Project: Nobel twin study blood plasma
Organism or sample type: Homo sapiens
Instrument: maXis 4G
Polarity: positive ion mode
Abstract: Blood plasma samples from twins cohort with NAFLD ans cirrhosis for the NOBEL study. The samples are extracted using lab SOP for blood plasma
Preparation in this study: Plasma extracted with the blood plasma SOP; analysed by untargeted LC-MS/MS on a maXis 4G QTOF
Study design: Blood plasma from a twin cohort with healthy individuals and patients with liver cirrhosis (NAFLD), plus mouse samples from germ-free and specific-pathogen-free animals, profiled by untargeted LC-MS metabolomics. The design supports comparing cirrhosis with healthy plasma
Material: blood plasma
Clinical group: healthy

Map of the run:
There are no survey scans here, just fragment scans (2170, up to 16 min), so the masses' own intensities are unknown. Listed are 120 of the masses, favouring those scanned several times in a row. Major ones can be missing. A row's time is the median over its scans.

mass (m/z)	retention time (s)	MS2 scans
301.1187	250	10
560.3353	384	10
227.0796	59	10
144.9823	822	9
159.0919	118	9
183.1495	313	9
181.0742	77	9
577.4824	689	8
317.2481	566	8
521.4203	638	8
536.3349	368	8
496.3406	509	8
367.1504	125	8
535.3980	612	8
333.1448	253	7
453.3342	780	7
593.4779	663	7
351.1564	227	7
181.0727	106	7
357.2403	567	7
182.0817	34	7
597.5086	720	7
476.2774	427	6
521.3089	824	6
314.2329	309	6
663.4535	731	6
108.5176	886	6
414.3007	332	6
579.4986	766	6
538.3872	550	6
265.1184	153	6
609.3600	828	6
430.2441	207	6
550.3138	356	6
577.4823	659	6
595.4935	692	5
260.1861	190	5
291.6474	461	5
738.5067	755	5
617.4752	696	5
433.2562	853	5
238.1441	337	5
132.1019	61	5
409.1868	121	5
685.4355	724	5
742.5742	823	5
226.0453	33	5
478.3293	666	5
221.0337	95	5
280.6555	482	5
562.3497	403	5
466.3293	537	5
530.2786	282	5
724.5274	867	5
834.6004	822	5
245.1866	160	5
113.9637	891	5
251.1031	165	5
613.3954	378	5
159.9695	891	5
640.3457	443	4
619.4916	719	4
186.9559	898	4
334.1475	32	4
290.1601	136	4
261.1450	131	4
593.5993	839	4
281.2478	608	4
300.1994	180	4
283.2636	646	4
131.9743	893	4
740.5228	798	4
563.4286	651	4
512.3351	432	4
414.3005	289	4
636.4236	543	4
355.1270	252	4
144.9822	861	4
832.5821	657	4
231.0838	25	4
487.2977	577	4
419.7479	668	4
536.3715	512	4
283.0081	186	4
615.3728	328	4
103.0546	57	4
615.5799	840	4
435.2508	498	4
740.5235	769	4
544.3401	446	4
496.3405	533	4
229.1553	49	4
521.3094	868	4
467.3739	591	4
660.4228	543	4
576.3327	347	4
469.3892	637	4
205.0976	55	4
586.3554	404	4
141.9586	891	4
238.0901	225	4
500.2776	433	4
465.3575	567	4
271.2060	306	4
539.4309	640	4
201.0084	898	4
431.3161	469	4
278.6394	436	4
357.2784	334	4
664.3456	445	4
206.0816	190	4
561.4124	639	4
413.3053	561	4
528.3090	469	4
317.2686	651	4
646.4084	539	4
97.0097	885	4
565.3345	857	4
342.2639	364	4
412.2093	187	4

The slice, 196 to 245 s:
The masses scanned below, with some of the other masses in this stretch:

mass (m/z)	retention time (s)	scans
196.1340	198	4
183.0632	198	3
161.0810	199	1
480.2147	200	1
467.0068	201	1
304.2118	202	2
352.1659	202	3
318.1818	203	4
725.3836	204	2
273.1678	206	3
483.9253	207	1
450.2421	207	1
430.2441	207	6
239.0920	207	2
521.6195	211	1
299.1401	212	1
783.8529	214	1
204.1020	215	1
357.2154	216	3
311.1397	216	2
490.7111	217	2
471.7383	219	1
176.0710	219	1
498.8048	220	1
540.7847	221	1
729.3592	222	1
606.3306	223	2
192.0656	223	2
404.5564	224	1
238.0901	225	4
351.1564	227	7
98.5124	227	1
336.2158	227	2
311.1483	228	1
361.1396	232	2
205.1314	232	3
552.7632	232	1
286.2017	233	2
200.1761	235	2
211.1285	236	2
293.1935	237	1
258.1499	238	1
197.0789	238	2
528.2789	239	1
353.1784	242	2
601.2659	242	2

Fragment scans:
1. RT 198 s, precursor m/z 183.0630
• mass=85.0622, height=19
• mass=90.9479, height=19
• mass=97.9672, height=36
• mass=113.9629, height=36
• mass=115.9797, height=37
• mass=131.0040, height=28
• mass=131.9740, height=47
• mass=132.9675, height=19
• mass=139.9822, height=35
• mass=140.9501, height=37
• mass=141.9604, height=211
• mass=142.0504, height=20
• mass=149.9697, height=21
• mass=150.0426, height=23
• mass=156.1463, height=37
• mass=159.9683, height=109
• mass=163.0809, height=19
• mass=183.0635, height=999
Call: Reads as inorganic or metal-containing ion. This scan alone may not settle the call.

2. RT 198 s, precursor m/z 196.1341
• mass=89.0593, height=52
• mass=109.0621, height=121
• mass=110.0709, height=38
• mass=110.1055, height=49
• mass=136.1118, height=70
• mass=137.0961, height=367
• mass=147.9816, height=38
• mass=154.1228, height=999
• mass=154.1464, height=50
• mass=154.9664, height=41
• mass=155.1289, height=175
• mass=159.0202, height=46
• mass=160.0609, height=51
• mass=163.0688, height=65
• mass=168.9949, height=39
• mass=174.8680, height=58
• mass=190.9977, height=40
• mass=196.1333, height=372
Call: Tentative composition C11H18NO2+.
Peak formulas, by exact mass: 136.1118 = C9H14N+ loss of C2H4O2 | 137.0961 = C9H13O+ loss of C2H5NO | 154.1228 = C9H16NO+ loss of C2H2O | 196.1333 = C11H18NO2+ precursor

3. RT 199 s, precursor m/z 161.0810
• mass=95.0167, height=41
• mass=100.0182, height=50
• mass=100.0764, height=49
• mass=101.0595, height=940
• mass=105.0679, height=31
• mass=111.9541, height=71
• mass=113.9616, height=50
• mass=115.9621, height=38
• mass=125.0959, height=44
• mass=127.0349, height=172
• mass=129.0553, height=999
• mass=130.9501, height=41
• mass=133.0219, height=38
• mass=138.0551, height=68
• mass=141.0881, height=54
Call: Likely formula C7H12O4 ([M+H]+, ion C7H13O4+). This scan alone may not settle the call.
Peak formulas, by exact mass: 101.0595 = C5H9O2+ loss of C2H4O2 | 129.0553 = C6H9O3+ loss of CH4O

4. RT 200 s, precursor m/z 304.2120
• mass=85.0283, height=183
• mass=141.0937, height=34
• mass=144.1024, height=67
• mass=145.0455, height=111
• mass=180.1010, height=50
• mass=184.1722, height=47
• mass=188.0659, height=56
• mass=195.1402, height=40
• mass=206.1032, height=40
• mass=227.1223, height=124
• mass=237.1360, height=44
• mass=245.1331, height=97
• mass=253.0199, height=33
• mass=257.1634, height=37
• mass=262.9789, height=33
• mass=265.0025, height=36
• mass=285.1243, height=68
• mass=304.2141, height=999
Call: [M+H]+ of CAR 8:0;O, C15H29NO5 (rule-based lipid annotation). Only the carbons, unsaturation and extra oxygens of the chain are known.
Peak formulas, by exact mass: 85.0283 = C4H5O2+ | 144.1024 = C7H14NO2+ | 206.1032 = C8H16NO5+ loss of C7H14 | 304.2141 = C15H30NO5+ precursor

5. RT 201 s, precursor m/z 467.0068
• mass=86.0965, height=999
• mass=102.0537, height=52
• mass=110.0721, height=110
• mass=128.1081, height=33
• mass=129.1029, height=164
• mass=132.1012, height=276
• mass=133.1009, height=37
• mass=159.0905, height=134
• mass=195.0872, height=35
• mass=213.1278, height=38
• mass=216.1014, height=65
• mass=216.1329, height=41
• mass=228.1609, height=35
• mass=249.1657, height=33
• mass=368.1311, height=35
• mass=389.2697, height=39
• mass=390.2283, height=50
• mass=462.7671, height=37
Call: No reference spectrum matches. No confident formula. Low-mass fragments fit 129.1029 C6H13N2O+, 86.0965 C5H12N+. Commonly read as 86.0965 (leucine or isoleucine immonium), though other structures fit.

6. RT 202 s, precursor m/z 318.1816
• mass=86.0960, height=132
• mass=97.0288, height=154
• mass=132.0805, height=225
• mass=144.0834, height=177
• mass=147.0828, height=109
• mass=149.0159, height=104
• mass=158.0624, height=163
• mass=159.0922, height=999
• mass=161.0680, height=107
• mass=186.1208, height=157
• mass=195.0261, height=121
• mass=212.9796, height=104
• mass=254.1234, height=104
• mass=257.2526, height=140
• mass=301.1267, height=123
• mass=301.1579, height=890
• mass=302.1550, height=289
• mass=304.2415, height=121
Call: Likely formula C17H23N3O3 ([M+H]+, ion C17H24N3O3+).

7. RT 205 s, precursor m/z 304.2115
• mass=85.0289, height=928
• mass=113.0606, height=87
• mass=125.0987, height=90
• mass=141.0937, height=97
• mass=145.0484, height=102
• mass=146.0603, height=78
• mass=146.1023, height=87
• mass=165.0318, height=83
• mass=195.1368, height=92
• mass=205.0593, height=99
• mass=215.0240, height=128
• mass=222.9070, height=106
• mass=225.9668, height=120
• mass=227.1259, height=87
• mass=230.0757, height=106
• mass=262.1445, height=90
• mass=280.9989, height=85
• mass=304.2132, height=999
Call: Tentative composition C15H30NO5+.
Peak formulas, by exact mass: 85.0289 = C4H5O2+ | 113.0606 = C6H9O2+ | 146.0603 = C9H8NO+ | 304.2132 = C15H30NO5+ precursor

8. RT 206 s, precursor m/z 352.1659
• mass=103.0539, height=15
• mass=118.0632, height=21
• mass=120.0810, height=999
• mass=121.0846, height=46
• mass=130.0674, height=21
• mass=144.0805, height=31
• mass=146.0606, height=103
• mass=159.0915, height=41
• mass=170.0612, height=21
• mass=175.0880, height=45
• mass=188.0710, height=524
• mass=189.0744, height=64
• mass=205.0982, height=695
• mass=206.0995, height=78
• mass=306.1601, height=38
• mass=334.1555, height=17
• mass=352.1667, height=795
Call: C20H21N3O3, seen as [M+H]+. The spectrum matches H-phe-trp-oh, C(c1c[nH]c2ccccc12)C(NC(=O)C(N)Cc1ccccc1)C(=O)O (MSI level 2). Compound class: Organic acids and derivatives > Carboxylic acids and derivatives.
Peak formulas, by exact mass: 103.0539 = C8H7+ | 120.0810 = C8H10N+ phenylalanine immonium | 146.0606 = C9H8NO+ | 159.0915 = C10H11N2+ tryptophan immonium | 188.0710 = C11H10NO2+ | 306.1601 = C19H20N3O+ loss of CH2O2 | 352.1667 = C20H22N3O3+ precursor

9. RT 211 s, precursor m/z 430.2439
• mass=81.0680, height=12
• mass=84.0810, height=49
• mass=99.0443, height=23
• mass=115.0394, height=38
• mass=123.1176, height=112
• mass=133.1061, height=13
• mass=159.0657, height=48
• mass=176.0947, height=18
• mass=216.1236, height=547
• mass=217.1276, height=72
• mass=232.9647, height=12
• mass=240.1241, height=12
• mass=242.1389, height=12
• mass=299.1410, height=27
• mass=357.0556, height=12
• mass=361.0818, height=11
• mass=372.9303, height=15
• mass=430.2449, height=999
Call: Likely formula C21H35NO8 ([M+H]+, ion C21H36NO8+).
Chance of each structure for C21H35NO8 [M+H]+: 0.53 COC(=O)CCC(=O)OCCN1C(C)(C)CC(OC(=O)CCC(=O)OC)CC1(C)C | 0.47 other
Peak formulas, by exact mass: 84.0810 = C5H10N+ | 99.0443 = C5H7O2+ | 115.0394 = C5H7O3+ | 123.1176 = C9H15+ | 159.0657 = C7H11O4+ | 216.1236 = C10H18NO4+ | 430.2449 = C21H36NO8+ precursor

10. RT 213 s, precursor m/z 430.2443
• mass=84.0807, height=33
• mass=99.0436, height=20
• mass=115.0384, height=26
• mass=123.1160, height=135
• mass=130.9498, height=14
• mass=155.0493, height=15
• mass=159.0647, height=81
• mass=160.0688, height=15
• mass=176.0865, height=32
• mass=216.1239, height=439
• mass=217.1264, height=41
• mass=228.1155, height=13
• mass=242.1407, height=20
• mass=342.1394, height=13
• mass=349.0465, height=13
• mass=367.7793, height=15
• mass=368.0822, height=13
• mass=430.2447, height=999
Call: Likely formula C21H35NO8 ([M+H]+, ion C21H36NO8+).
Chance of each structure for C21H35NO8 [M+H]+: 0.52 COC(=O)CCC(=O)OCCN1C(C)(C)CC(OC(=O)CCC(=O)OC)CC1(C)C | 0.48 other
Peak formulas, by exact mass: 84.0807 = C5H10N+ | 99.0436 = C5H7O2+ | 115.0384 = C5H7O3+ | 123.1160 = C9H15+ | 159.0647 = C7H11O4+ | 216.1239 = C10H18NO4+ | 430.2447 = C21H36NO8+ precursor

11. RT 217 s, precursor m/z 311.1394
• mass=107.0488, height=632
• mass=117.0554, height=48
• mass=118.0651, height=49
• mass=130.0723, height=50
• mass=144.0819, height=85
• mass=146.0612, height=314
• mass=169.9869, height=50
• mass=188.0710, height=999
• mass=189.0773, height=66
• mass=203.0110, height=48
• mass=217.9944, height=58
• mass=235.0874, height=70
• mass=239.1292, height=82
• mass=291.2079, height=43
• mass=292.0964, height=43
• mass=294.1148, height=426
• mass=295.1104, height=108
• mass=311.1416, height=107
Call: Tentatively O=C(O)C(Cc1c[nH]c2ccccc12)NCc1ccccc1O or a related isomer (C18H18N2O3, [M+H]+). This scan alone may not settle the call.
Peak formulas, by exact mass: 107.0488 = C7H7O+ | 117.0554 = C5H9O3+ | 118.0651 = C8H8N+ | 188.0710 = C11H10NO2+ | 235.0874 = C15H11N2O+ loss of C3H8O2 | 311.1416 = C18H19N2O3+ precursor

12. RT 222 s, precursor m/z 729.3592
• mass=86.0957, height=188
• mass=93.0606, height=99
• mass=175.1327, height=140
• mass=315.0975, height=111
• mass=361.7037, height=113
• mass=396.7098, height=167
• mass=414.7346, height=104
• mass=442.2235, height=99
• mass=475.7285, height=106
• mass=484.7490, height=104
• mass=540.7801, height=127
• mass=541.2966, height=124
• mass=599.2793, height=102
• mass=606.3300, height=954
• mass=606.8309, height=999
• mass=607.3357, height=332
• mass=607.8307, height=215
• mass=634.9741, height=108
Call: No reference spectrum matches. No confident formula.

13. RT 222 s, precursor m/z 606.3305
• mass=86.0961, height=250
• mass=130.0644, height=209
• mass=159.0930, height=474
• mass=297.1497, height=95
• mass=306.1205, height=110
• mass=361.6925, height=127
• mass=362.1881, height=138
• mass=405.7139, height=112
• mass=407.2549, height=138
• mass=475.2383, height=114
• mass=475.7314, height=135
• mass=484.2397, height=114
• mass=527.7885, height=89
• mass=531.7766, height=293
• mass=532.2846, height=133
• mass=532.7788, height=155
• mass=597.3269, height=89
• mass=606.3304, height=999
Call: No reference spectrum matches. No confident formula. Low-mass fragments fit 130.0644 C9H8N+, 86.0961 C5H12N+. Commonly read as 130.0644 (indole methylene), 86.0961 (leucine or isoleucine immonium), though other structures fit.

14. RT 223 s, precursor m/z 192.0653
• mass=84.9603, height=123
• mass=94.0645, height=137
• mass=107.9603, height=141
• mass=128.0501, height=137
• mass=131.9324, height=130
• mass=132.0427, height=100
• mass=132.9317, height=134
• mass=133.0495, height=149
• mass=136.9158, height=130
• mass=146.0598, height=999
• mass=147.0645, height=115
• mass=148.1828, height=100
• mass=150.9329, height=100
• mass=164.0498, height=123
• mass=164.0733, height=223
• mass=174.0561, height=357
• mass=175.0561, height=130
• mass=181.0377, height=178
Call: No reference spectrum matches. No confident formula. Neutral losses: CH2O2 to 146.0598, CH2O2 + H2O to 128.0501. Low-mass fragments fit 128.0501 C9H6N+, 94.0645 C6H8N+.

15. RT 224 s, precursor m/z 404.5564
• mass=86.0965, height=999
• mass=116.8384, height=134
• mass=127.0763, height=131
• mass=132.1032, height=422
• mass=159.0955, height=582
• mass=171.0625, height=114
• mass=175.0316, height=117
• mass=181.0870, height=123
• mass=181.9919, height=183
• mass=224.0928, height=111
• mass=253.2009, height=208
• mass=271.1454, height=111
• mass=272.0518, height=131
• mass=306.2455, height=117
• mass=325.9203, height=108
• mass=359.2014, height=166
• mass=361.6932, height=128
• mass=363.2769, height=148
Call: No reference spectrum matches. No confident formula. Low-mass fragments fit 86.0965 C5H12N+. Commonly read as 86.0965 (leucine or isoleucine immonium), though other structures fit.

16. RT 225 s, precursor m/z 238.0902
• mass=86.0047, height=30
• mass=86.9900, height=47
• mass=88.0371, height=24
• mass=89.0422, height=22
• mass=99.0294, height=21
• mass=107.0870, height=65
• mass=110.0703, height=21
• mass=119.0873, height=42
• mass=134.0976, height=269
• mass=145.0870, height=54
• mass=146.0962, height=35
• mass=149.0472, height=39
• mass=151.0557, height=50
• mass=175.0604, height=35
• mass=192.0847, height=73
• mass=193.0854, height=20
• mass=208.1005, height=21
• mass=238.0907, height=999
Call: Tentative composition C12H16NO2S+. This scan alone may not settle the call.

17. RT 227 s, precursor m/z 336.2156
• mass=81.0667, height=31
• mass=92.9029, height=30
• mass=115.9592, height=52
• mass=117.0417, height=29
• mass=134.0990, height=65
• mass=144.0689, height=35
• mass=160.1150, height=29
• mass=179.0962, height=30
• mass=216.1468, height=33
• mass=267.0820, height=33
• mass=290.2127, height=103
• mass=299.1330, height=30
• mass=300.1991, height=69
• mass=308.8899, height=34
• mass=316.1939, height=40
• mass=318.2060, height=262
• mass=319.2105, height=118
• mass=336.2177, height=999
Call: Tentative composition C19H30NO4+. This scan alone may not settle the call.

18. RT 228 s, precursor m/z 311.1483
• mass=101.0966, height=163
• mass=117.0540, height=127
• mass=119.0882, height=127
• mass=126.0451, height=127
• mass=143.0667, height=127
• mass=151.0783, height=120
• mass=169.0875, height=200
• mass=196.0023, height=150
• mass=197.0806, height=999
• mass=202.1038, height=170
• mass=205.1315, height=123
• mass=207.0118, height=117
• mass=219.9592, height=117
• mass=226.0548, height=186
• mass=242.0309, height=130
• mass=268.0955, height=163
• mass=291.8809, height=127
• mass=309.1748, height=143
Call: Tentative composition C16H23O6+. This scan alone may not settle the call.

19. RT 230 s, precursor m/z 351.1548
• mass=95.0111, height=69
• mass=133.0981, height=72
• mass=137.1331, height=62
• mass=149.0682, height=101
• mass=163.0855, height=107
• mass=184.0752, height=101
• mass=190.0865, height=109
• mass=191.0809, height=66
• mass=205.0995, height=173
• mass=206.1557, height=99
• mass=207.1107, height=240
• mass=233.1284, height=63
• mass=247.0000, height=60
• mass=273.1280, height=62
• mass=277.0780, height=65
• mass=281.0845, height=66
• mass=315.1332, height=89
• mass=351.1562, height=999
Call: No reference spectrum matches. No confident formula. Neutral losses: 2 H2O to 315.1332. Low-mass fragments fit 137.1331 C10H17+.

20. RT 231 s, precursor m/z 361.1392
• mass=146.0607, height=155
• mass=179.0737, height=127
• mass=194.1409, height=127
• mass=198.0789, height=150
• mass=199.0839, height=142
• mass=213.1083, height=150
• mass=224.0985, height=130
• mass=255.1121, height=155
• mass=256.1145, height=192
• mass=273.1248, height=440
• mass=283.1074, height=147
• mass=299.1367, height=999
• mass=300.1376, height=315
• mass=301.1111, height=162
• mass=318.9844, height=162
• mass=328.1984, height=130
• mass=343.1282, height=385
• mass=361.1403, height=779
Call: Tentative composition C18H21N2O6+.

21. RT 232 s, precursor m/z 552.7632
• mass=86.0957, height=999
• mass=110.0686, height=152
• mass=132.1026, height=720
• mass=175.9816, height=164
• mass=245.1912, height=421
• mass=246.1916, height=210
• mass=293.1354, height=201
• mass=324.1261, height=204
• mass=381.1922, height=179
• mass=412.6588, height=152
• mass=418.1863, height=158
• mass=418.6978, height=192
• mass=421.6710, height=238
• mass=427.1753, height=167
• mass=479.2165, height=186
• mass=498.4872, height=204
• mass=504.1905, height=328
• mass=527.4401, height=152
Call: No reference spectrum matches. No confident formula. Low-mass fragments fit 86.0957 C5H12N+. Commonly read as 86.0957 (leucine or isoleucine immonium), though other structures fit.

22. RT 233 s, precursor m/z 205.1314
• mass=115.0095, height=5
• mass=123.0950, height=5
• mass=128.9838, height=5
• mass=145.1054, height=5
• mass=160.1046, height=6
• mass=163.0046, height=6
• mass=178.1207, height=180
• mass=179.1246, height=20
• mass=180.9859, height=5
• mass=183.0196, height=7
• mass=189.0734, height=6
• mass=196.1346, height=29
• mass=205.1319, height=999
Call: Composition C10H18N2NaO+; not identified further. This scan alone may not settle the call.
Peak formulas, by exact mass: 178.1207 = C9H17NNaO+ loss of HCN | 205.1319 = C10H18N2NaO+ precursor

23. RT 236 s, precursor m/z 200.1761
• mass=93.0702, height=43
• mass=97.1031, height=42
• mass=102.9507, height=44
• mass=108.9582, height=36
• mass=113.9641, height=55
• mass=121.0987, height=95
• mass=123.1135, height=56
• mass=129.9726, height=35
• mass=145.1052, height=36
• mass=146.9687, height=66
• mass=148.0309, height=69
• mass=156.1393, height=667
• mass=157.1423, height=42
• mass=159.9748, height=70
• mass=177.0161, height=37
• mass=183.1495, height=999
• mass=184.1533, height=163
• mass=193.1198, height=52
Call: Composition C10H22N3O+; not identified further. This scan alone may not settle the call.
Chance of each structure for C10H18N2O [M+NH4]+: 0.09 N-(1-cyano-2-methylpropyl)-2,2-dimethylpropanamide, CC(C)C(C#N)NC(=O)C(C)(C)C | 0.09 N-(2-cyanobutan-2-yl)-2,2-dimethylpropanamide, CCC(C)(C#N)NC(=O)C(C)(C)C | 0.05 N-(1-cyanobutyl)-2,2-dimethylpropanamide, CCCC(C#N)NC(=O)C(C)(C)C | 0.04 N-(1-cyano-2-methylpropyl)-3-methylbutanamide, CC(C)CC(=O)NC(C#N)C(C)C | 0.73 other
Peak formulas, by exact mass: 93.0702 = C7H9+ | 156.1393 = C9H18NO+ loss of CH4N2 | 183.1495 = C10H19N2O+ loss of NH3

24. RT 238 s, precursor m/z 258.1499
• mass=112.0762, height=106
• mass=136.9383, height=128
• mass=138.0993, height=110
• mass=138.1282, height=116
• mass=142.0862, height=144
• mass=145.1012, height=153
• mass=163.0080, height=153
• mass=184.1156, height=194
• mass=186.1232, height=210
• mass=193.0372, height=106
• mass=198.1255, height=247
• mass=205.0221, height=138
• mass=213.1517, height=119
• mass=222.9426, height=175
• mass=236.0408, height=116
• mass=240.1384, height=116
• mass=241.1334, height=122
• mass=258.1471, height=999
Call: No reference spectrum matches. No confident formula. Neutral losses: H2O to 240.1384. Low-mass fragments fit 145.1012 C11H13+, 138.1282 C9H16N+, 112.0762 C6H10NO+.

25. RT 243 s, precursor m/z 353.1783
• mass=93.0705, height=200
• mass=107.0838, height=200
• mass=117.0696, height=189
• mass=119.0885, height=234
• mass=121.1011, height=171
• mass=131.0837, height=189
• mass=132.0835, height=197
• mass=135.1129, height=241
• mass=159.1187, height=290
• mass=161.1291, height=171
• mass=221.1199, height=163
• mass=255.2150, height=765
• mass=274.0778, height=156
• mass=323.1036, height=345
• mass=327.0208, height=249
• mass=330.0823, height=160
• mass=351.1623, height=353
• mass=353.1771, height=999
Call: Tentative composition C19H29O4S+. Much of the strong signal is not assigned to this ion.

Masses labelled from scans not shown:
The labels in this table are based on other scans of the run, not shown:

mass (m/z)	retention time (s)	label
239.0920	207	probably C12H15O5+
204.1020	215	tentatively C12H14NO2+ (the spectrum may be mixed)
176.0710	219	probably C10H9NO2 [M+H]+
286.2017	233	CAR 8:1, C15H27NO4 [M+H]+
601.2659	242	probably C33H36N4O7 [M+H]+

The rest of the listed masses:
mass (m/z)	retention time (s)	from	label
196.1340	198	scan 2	tentatively C11H18NO2+
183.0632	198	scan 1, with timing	probably [M+Na]+ of the molecule that gives 161.0810 (C7H12O4)
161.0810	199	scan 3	probably C7H12O4 [M+H]+
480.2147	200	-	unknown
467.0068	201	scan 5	unknown
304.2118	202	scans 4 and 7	CAR 8:0;O, C15H29NO5 [M+H]+
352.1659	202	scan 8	putatively H-phe-trp-oh, C20H21N3O3 [M+H]+
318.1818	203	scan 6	probably C17H23N3O3 [M+H]+
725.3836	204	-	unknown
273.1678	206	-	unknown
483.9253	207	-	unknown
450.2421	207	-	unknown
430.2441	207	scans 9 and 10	probably C21H35NO8 [M+H]+
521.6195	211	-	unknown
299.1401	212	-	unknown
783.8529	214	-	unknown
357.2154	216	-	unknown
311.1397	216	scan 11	tentatively O=C(O)C(Cc1c[nH]c2ccccc12)NCc1ccccc1O or an isomer, C18H18N2O3 [M+H]+
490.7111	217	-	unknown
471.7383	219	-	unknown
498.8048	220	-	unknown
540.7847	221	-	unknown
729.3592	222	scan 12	unknown
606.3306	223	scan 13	unknown
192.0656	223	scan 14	unknown
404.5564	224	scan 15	unknown
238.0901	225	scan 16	tentatively C12H16NO2S+
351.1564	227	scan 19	unknown
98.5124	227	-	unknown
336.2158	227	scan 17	tentatively C19H30NO4+
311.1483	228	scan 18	tentatively C16H23O6+
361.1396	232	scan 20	tentatively C18H21N2O6+
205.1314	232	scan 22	probably C10H18N2NaO+
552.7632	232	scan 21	unknown
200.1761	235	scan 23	probably C10H22N3O+
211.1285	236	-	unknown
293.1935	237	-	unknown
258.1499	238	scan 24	unknown
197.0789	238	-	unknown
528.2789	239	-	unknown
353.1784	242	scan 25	tentatively C19H29O4S+ (the spectrum may be mixed)

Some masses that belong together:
- At 199 s, 2 masses probably come from one molecule, C7H12O4: 161.0810 [M+H]+ and 183.0632 [M+Na]+.